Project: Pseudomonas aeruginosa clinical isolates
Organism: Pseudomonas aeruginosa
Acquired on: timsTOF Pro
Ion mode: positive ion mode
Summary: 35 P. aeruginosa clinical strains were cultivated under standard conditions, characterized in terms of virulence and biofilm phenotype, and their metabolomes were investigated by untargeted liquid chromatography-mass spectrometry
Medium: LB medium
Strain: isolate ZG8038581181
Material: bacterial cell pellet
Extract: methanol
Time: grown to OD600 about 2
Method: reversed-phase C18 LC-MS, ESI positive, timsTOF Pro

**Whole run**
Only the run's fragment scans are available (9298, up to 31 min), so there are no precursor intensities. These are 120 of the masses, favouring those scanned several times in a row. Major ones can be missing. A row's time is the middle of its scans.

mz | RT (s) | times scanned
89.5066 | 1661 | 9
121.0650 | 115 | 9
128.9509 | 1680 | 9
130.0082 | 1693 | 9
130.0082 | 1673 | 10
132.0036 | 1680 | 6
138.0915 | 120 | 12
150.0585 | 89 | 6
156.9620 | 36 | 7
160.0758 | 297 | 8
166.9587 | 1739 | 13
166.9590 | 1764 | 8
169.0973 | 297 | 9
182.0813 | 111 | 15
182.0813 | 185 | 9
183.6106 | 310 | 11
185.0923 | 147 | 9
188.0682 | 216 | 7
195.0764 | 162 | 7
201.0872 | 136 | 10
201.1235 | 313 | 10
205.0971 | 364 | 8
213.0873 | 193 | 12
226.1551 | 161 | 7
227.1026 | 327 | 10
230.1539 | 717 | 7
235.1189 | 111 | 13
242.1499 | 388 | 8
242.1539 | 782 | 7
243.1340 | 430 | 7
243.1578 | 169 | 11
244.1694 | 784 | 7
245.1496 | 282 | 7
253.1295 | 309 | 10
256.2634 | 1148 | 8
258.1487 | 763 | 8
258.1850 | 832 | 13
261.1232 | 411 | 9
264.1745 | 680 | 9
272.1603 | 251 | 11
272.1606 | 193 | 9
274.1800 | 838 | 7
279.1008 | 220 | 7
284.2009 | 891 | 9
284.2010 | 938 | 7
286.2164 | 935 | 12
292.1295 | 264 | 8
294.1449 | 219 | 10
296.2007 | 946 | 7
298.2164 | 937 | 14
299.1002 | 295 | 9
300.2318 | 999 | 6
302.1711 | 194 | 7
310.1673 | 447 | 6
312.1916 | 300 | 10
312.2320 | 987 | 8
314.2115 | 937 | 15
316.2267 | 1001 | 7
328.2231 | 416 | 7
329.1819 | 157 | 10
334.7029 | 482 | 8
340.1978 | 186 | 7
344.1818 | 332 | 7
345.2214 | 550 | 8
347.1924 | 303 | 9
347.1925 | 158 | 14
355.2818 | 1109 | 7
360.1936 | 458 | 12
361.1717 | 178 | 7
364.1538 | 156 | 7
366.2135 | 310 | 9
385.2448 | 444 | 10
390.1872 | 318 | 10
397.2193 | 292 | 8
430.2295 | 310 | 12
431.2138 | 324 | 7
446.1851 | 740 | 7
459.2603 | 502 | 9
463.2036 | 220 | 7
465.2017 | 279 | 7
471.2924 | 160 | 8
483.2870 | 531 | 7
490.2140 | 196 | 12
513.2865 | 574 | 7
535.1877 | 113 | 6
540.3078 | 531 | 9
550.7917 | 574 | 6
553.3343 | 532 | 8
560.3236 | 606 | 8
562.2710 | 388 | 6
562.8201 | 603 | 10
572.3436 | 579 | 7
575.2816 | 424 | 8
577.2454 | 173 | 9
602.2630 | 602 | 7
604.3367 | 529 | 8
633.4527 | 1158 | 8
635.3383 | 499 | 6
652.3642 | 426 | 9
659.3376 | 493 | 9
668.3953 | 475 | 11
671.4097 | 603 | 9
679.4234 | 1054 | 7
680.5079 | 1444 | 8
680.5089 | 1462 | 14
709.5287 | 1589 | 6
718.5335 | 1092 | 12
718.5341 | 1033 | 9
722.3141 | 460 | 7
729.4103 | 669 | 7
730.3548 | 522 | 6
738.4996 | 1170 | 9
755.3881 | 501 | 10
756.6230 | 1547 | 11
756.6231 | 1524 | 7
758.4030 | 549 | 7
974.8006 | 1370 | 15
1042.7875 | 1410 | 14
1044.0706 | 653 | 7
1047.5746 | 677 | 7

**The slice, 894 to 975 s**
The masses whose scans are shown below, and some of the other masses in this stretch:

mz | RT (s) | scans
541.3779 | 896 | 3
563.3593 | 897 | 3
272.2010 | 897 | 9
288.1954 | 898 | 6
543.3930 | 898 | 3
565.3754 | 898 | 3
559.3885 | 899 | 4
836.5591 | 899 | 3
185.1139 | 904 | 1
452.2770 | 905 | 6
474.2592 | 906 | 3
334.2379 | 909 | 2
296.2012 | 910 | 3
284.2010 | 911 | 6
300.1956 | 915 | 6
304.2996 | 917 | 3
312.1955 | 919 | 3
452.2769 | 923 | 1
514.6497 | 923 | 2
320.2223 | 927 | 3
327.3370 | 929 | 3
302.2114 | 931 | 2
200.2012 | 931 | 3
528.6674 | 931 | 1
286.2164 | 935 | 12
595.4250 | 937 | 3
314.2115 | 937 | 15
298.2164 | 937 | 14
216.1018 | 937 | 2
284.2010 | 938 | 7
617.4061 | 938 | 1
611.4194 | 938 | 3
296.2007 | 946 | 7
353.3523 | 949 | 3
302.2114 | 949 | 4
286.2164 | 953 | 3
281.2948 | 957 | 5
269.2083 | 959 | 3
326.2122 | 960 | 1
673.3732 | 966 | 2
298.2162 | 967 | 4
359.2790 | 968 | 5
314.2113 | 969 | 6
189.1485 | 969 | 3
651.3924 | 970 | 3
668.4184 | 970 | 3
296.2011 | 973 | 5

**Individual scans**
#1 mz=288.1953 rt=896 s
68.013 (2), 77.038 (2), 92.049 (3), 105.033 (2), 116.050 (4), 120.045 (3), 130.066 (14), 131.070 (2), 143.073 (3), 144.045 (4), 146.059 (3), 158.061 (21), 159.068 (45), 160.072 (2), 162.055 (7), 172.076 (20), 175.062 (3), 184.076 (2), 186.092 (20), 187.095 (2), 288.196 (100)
Ion formula C18H26NO2+; adduct and structure open. Likely class: Quinolines and derivatives.
Fragment ions: 288.196: C18H26NO2+ (precursor); 186.092: C12H12NO+ (loss of C6H14O); 172.076: C11H10NO+ (loss of C7H16O); 162.055: C9H8NO2+ (loss of C9H18); 159.068: C10H9NO+•; 158.061: C10H8NO+ (loss of C8H18O); 144.045: C9H6NO+ (loss of C9H20O); 130.066: C9H8N+ (loss of C9H18O2); 120.045: C7H6NO+ (loss of C11H20O); 116.050: C8H6N+ (loss of C10H20O2); 105.033: C7H5O+ (loss of C11H21NO); 92.049: C6H6N+ (loss of C12H20O2); 77.038: C6H5+; 68.013: C3H2NO+

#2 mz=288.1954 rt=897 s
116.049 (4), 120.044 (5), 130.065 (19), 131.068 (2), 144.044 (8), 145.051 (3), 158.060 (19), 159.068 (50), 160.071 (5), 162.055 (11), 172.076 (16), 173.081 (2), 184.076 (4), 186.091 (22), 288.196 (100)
Ion formula C18H26NO2+; adduct and structure open.
Fragment ions: 288.196: C18H26NO2+ (precursor); 186.091: C12H12NO+ (loss of C6H14O); 172.076: C11H10NO+ (loss of C7H16O); 162.055: C9H8NO2+ (loss of C9H18); 159.068: C10H9NO+•; 158.060: C10H8NO+ (loss of C8H18O); 144.044: C9H6NO+ (loss of C9H20O); 130.065: C9H8N+ (loss of C9H18O2); 120.044: C7H6NO+ (loss of C11H20O); 116.049: C8H6N+ (loss of C10H20O2)

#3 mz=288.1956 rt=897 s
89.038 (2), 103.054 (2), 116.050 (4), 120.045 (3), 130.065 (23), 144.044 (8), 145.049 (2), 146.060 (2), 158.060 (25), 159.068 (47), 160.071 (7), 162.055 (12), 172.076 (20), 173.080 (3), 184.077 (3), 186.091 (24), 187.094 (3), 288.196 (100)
Ion formula C18H26NO2+; adduct and structure open. Likely class: Quinolines and derivatives.
Fragment ions: 288.196: C18H26NO2+ (precursor); 186.091: C12H12NO+ (loss of C6H14O); 172.076: C11H10NO+ (loss of C7H16O); 162.055: C9H8NO2+ (loss of C9H18); 159.068: C10H9NO+•; 158.060: C10H8NO+ (loss of C8H18O); 146.060: C9H8NO+ (loss of C9H18O); 144.044: C9H6NO+ (loss of C9H20O); 130.065: C9H8N+ (loss of C9H18O2); 120.045: C7H6NO+ (loss of C11H20O); 116.050: C8H6N+ (loss of C10H20O2); 103.054: C8H7+ (loss of C10H19NO2); 89.038: C7H5+ (loss of C11H21NO2)

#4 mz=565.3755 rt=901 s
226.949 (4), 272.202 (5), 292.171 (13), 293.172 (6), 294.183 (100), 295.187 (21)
Ion formula C36H50N2NaO2+; adduct and structure open.
Fragment ions: 294.183: C18H25NNaO+; 292.171: C20H22NO+

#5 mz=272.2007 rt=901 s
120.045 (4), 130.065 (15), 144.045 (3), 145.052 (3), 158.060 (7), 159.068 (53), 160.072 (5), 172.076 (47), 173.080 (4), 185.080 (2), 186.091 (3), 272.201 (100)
C18H25NO, seen as [M+H]+. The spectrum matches 2-Nonylquinolin-4(1h)-One, C(CCCCC)CCCc1cc(=O)c2ccccc2[nH]1 (MSI level 2).
Fragment ions: 272.201: C18H26NO+ (precursor); 186.091: C12H12NO+ (piece *CCCc1cc(=O)c2ccccc2[nH]1); 172.076: C11H10NO+ (piece *CCc1cc(=O)c2ccccc2[nH]1); 159.068: C10H9NO+•; 158.060: C10H8NO+ (piece *Cc1cc(=O)c2ccccc2[nH]1); 130.065: C9H8N+ (loss of C9H18O); 120.045: C7H6NO+ (loss of C11H20)

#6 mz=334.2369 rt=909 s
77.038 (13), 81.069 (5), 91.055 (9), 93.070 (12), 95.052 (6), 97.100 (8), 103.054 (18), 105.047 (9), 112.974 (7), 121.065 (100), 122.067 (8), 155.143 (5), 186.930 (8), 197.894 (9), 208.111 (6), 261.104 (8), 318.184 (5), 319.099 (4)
Ion formula C20H32NO3+; adduct and structure open.
Fragment ions: 155.143: C10H19O+ (loss of C10H13NO2); 121.065: C8H9O+; 103.054: C8H7+; 93.070: C7H9+; 91.055: C7H7+; 81.069: C6H9+; 77.038: C6H5+

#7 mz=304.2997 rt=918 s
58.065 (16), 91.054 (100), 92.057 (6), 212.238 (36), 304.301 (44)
Ion formula C21H38N+; adduct and structure open. Likely class: Benzene and substituted derivatives.
Fragment ions: 304.301: C21H38N+ (precursor); 212.238: C14H30N+ (loss of C7H8); 91.054: C7H7+; 58.065: C3H8N+

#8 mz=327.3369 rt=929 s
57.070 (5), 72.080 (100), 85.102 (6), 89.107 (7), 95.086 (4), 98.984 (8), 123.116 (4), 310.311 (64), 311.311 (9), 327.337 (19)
Level 3: C20H42N2O | [M+H]+ | palmitoylputrescine or isomer | CCCCCCCCCCCCCCCC(=O)NCCCCN Branching and double-bond position are not determined by this spectrum. Compound class: Fatty Acyls.
Fragment ions: 327.337: C20H43N2O+ (precursor); 310.311: C20H40NO+ (loss of NH3); 123.116: C9H15+; 95.086: C7H11+; 89.107: C4H13N2+; 85.102: C6H13+; 72.080: C4H10N+; 57.070: C4H9+

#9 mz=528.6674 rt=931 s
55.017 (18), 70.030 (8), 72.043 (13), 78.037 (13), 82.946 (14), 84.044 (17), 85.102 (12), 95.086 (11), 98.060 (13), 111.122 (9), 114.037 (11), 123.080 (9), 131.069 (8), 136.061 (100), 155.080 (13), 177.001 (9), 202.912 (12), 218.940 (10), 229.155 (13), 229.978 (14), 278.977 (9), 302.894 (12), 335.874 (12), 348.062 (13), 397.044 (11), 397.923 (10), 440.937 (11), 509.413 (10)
By mass alone: 95.086 C7H11+, 84.044 C4H6NO+, 55.017 C3H3O+. Commonly read as 84.044 (glutamate or glutamine fragment), though other structures fit.

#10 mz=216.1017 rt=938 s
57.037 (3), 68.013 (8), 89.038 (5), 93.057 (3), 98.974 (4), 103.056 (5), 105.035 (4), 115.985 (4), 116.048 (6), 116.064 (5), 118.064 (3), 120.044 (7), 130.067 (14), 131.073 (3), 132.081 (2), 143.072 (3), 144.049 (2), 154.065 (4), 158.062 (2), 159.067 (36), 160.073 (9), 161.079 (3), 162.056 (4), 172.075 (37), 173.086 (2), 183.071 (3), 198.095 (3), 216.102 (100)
C13H14NO2+; most likely C13H13NO2 as [M+H]+. No structure assigned. Likely class: Quinolines and derivatives.
Candidates for C13H13NO2 [M+H]+, with the chance of each: CC(=O)CCc1cc(=O)c2ccccc2[nH]1 (in silico) (0.14); O=CCCCc1cc(=O)c2ccccc2[nH]1 (in silico) (0.03); none of these (0.83)
Fragment ions: 216.102: C13H14NO2+ (precursor); 172.075: C11H10NO+ (loss of C2H4O); 162.056: C9H8NO2+ (loss of C4H6); 159.067: C10H9NO+•; 154.065: C11H8N+ (loss of C2H6O2); 132.081: C9H10N+ (loss of C4H4O2); 120.044: C7H6NO+ (loss of C6H8O); 105.035: C7H5O+ (loss of C6H9NO); 89.038: C7H5+ (loss of C6H9NO2); 68.013: C3H2NO+ (loss of C10H12O)

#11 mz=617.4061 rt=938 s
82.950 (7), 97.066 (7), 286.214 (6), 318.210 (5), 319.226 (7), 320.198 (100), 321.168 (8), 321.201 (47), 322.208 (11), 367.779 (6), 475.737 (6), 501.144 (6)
[2M+Na]+ of C20H27NO; a weak lead is CCCCCCCCC=CCc1cc(=O)c2ccccc2[nH]1 or something close to it. Likely class: Quinolines and derivatives. Another ion of the same compound would help confirm this.
Fragment ions: 320.198: C20H27NNaO+; 286.214: C17H29NNaO+

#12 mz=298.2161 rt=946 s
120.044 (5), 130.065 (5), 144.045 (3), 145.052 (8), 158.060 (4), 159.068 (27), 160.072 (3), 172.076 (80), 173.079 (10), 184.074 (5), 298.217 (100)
Appears at about the same time as scan 11, and together they fit one molecule, C20H27NO, as [2M+Na]+ there and [M+H]+ here. So this ion is probably C20H28NO+.
Candidates for C20H27NO [M+H]+, with the chance of each: 2-[(Z)-undec-4-enyl]-1H-quinolin-4-one, CCCCCCC=CCCCc1cc(=O)c2ccccc2[nH]1 (0.22); none of these (0.78)
Fragment ions: 298.217: C20H28NO+ (precursor); 172.076: C11H10NO+ (loss of C9H18); 159.068: C10H9NO+•; 158.060: C10H8NO+ (loss of C10H20); 145.052: C9H7NO+•; 144.045: C9H6NO+ (loss of C11H22); 130.065: C9H8N+ (loss of C11H20O); 120.044: C7H6NO+ (loss of C13H22)

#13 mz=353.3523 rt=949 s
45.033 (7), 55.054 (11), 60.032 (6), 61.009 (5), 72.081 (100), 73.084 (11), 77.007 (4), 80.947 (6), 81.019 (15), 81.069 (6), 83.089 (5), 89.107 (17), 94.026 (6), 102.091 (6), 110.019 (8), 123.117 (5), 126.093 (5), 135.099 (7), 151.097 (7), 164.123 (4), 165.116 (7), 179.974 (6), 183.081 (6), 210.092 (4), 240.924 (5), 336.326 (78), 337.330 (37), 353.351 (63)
C22H45N2O+; most likely C22H44N2O as [M+H]+. No structure assigned.
Fragment ions: 353.351: C22H45N2O+ (precursor); 336.326: C22H42NO+ (loss of NH3); 123.117: C9H15+; 102.091: C5H12NO+; 89.107: C4H13N2+; 81.069: C6H9+; 72.081: C4H10N+; 55.054: C4H7+; 45.033: C2H5O+

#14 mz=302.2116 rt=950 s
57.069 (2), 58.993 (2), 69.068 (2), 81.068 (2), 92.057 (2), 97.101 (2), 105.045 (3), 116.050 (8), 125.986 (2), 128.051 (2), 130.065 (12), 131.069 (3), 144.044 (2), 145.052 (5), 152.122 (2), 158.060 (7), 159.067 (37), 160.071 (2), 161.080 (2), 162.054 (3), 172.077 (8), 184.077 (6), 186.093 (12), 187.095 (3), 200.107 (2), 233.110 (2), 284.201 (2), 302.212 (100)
C19H28NO2+; most likely C19H27NO2 as [M+H]+. No structure assigned. A better scan would help confirm this.
Candidates for C19H27NO2 [M+H]+, with the chance of each: 2-(10-hydroxydecyl)-1H-quinolin-4-one, O=c1cc(CCCCCCCCCCO)[nH]c2ccccc12 (0.27); 3-decyl-4-hydroxy-1H-quinolin-2-one, CCCCCCCCCCc1c(O)c2ccccc2[nH]c1=O (0.04); none of these (0.69)
Fragment ions: 302.212: C19H28NO2+ (precursor); 284.201: C19H26NO+ (loss of H2O); 200.107: C13H14NO+ (loss of C6H14O); 172.077: C11H10NO+ (loss of C8H18O); 162.054: C9H8NO2+ (loss of C10H20); 159.067: C10H9NO+•; 158.060: C10H8NO+ (loss of C9H20O); 145.052: C9H7NO+•; 144.044: C9H6NO+ (loss of C10H22O); 130.065: C9H8N+ (loss of C10H20O2); 116.050: C8H6N+ (loss of C11H22O2); 97.101: C7H13+; 57.069: C4H9+

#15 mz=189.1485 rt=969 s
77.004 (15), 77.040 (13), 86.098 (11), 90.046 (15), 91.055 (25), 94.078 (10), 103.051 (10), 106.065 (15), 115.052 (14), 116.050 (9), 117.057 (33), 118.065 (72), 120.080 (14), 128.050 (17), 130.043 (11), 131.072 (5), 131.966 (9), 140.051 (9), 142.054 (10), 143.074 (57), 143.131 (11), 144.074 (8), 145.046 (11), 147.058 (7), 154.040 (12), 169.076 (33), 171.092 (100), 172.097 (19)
No annotation.

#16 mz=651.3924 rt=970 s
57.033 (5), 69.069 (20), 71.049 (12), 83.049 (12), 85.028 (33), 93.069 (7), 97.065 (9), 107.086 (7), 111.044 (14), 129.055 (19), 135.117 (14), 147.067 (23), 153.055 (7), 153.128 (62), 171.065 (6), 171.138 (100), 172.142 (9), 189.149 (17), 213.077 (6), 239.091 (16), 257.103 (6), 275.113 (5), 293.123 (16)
C32H59O13+; most likely C32H58O13 as [M+H]+. No structure assigned.
Candidates for C32H58O13 [M+H]+, with the chance of each: Rha-Rha-C10-C10, CCCCCCCC(CC(=O)O)OC(=O)CC(CCCCCCC)OC1OC(C)C(O)C(O)C1OC1OC(C)C(O)C(O)C1O (0.20); CCCCCCCC(CC(=O)O)OC(=O)CC(CCCCCCC)OC1OC(C)C(O)C(OC2OC(C)C(O)C(O)C2O)C1O (0.05); none of these (0.75)
Fragment ions: 293.123: C12H21O8+; 275.113: C12H19O7+; 257.103: C12H17O6+; 239.091: C12H15O5+; 213.077: C10H13O5+; 189.149: C10H21O3+; 171.138: C10H19O2+; 171.065: C8H11O4+; 153.128: C10H17O+; 153.055: C8H9O3+; 135.117: C10H15+; 129.055: C6H9O3+; 111.044: C6H7O2+; 107.086: C8H11+; 97.065: C6H9O+; 93.069: C7H9+; 85.028: C4H5O2+; 83.049: C5H7O+; 71.049: C4H7O+; 69.069: C5H9+; 57.033: C3H5O+

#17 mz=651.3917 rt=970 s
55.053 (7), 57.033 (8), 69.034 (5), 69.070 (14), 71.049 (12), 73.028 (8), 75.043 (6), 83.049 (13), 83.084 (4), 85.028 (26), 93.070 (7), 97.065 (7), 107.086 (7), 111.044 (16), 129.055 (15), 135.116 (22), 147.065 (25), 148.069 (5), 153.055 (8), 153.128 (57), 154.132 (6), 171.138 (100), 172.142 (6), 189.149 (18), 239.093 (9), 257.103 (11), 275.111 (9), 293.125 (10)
Ion formula C32H59O13+; adduct and structure open.
Fragment ions: 257.103: C12H17O6+; 189.149: C10H21O3+; 171.138: C10H19O2+; 153.128: C10H17O+; 153.055: C8H9O3+; 147.065: C6H11O4+; 135.116: C10H15+; 129.055: C6H9O3+; 111.044: C6H7O2+; 107.086: C8H11+; 97.065: C6H9O+; 93.070: C7H9+; 85.028: C4H5O2+; 83.049: C5H7O+; 75.043: C3H7O2+; 73.028: C3H5O2+; 71.049: C4H7O+; 69.070: C5H9+; 69.034: C4H5O+; 57.033: C3H5O+; 55.053: C4H7+

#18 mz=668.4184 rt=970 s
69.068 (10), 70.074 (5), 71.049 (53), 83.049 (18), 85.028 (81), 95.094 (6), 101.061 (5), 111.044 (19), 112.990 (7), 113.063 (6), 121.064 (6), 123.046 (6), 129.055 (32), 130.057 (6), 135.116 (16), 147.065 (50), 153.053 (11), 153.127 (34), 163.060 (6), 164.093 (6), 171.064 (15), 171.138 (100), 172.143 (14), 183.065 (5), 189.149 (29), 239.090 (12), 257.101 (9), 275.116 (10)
Elutes with scan 16, and the two masses fit one molecule, C32H58O13, as [M+H]+ there and [M+NH4]+ here. The ion is then C32H62NO13+.
Candidates for C32H58O13 [M+NH4]+, with the chance of each: Rha-Rha-C10-C10, CCCCCCCC(CC(=O)O)OC(=O)CC(CCCCCCC)OC1OC(C)C(O)C(O)C1OC1OC(C)C(O)C(O)C1O (0.33); CCCCCCCC(CC(=O)O)OC(=O)CC(CCCCCCC)OC1OC(C)C(O)C(OC2OC(C)C(O)C(O)C2O)C1O (0.06); none of these (0.61)
Fragment ions: 257.101: C12H17O6+; 189.149: C10H21O3+; 183.065: C9H11O4+; 171.138: C10H19O2+; 163.060: C6H11O5+; 153.127: C10H17O+; 147.065: C6H11O4+; 135.116: C10H15+; 129.055: C6H9O3+; 121.064: C8H9O+; 111.044: C6H7O2+; 101.061: C5H9O2+; 85.028: C4H5O2+; 83.049: C5H7O+; 71.049: C4H7O+

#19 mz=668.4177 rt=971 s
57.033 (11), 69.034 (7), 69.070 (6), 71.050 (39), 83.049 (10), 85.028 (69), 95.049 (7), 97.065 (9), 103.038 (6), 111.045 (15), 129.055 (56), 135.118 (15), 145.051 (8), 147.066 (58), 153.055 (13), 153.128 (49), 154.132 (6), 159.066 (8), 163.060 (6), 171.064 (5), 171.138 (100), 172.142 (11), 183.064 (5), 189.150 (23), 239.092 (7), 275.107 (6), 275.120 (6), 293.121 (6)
Elutes with scan 16, and the two masses fit one molecule, C32H58O13, as [M+H]+ there and [M+NH4]+ here. The ion is then C32H62NO13+.
Fragment ions: 275.107: C19H15O2+; 239.092: C12H15O5+; 189.150: C13H19N+•; 171.138: C10H19O2+; 171.064: C8H11O4+; 163.060: C6H11O5+; 159.066: C7H11O4+; 153.128: C10H17O+; 153.055: C8H9O3+; 147.066: C6H11O4+; 129.055: C6H9O3+; 97.065: C6H9O+; 95.049: C6H7O+; 85.028: C4H5O2+; 83.049: C5H7O+; 71.050: C4H7O+; 69.070: C5H9+; 69.034: C4H5O+; 57.033: C3H5O+

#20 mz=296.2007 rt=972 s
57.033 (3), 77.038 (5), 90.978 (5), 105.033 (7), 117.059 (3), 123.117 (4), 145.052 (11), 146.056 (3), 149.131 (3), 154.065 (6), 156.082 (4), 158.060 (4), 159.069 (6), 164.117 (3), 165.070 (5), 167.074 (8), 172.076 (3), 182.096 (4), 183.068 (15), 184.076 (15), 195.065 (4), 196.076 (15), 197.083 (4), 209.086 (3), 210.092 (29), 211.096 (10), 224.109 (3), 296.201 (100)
Level 4: C20H26NO+.
Fragment ions: 296.201: C20H26NO+ (precursor); 210.092: C14H12NO+ (loss of C6H14); 197.083: C13H11NO+•; 196.076: C13H10NO+ (loss of C7H16); 184.076: C12H10NO+ (loss of C8H16); 183.068: C12H9NO+•; 182.096: C13H12N+ (loss of C7H14O); 172.076: C11H10NO+ (loss of C9H16); 167.074: C12H9N+•; 165.070: C13H9+ (loss of C7H17NO); 159.069: C10H9NO+•; 158.060: C10H8NO+ (loss of C10H18); 156.082: C11H10N+ (loss of C9H16O); 154.065: C11H8N+ (loss of C9H18O); 145.052: C9H7NO+•; 123.117: C9H15+ (loss of C11H11NO); 105.033: C7H5O+ (loss of C13H21N); 77.038: C6H5+

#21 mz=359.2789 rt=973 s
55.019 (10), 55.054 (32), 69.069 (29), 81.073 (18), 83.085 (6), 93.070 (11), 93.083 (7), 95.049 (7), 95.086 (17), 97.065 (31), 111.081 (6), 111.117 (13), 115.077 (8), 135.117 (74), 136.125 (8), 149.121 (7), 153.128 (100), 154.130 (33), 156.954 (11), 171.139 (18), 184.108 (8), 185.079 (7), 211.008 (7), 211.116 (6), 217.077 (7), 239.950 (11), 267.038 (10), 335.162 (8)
C20H39O5+; most likely C20H38O5 as [M+H]+. No structure assigned.
Candidates for C20H38O5 [M+H]+, with the chance of each: 10-(10-hydroxydecanoyloxy)decanoic acid, O=C(O)CCCCCCCCCOC(=O)CCCCCCCCCO (in silico) (0.11); 3-(10-hydroxydecanoyloxy)decanoic acid, CCCCCCCC(CC(=O)O)OC(=O)CCCCCCCCCO (0.07); none of these (0.82)
Fragment ions: 171.139: C10H19O2+ (loss of C10H20O3); 153.128: C10H17O+; 135.117: C10H15+; 111.117: C8H15+; 111.081: C7H11O+; 97.065: C6H9O+; 95.086: C7H11+; 95.049: C6H7O+; 93.070: C7H9+; 83.085: C6H11+; 69.069: C5H9+; 55.054: C4H7+; 55.019: C3H3O+

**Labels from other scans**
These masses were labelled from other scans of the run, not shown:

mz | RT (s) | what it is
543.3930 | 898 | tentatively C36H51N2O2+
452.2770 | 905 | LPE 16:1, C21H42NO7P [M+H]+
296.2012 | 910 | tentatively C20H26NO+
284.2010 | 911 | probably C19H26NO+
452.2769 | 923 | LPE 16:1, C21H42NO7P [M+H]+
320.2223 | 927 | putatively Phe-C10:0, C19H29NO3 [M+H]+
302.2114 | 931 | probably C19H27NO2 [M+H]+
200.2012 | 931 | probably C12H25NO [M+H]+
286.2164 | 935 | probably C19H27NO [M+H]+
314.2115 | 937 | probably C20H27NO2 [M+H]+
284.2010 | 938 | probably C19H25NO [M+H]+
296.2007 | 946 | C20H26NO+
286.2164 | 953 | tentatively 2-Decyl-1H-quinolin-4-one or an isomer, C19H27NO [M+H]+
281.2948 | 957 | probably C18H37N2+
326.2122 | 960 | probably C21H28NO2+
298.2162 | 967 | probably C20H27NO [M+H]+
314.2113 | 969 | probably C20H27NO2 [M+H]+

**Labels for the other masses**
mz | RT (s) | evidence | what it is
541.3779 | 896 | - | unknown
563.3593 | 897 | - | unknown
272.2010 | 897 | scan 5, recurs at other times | putatively 2-Nonylquinolin-4(1h)-One, C18H25NO [M+H]+ (perhaps background, or a peak's tail)
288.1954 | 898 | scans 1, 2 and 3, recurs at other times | C18H26NO2+ (perhaps background, or a peak's tail)
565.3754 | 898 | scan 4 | C36H50N2NaO2+
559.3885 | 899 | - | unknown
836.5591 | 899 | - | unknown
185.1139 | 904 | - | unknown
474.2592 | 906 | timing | probably [M+Na]+ of the molecule that gives 452.2770 (LPE 16:1)
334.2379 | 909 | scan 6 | C20H32NO3+
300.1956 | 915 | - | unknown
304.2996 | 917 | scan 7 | C21H38N+
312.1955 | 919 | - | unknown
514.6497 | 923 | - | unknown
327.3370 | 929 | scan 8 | tentatively palmitoylputrescine or an isomer, C20H42N2O [M+H]+
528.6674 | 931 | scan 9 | unknown
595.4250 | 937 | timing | probably [2M+H]+ of the molecule that gives 617.4061 (tentatively CCCCCCCCC=CCc1cc(=O)c2ccccc2[nH]1 or an isomer)
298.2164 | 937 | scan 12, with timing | probably [M+H]+ of the molecule that gives 617.4061 (tentatively CCCCCCCCC=CCc1cc(=O)c2ccccc2[nH]1 or an isomer)
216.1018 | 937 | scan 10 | probably C13H13NO2 [M+H]+
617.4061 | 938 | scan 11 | tentatively CCCCCCCCC=CCc1cc(=O)c2ccccc2[nH]1 or an isomer, C20H27NO [2M+Na]+
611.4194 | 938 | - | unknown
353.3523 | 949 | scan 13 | probably C22H44N2O [M+H]+
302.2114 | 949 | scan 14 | probably C19H27NO2 [M+H]+
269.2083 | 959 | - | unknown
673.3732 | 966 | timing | probably [M+Na]+ of the molecule that gives 651.3924 (C32H58O13)
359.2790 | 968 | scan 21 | probably C20H38O5 [M+H]+
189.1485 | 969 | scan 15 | unknown
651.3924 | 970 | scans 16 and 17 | probably C32H58O13 [M+H]+
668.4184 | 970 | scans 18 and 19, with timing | probably [M+NH4]+ of the molecule that gives 651.3924 (C32H58O13)
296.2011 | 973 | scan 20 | C20H26NO+

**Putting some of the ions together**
- At 905 s, 2 masses probably come from one molecule, LPE 16:1 (C21H42NO7P): 452.2770 [M+H]+ and 474.2592 [M+Na]+.
- At 938 s, 3 masses probably come from one molecule, tentatively CCCCCCCCC=CCc1cc(=O)c2ccccc2[nH]1 or an isomer (C20H27NO): 617.4061 [2M+Na]+, 298.2164 [M+H]+ and 595.4250 [2M+H]+.
- At 970 s, 3 masses probably come from one molecule, C32H58O13: 651.3924 [M+H]+, 673.3732 [M+Na]+ and 668.4184 [M+NH4]+.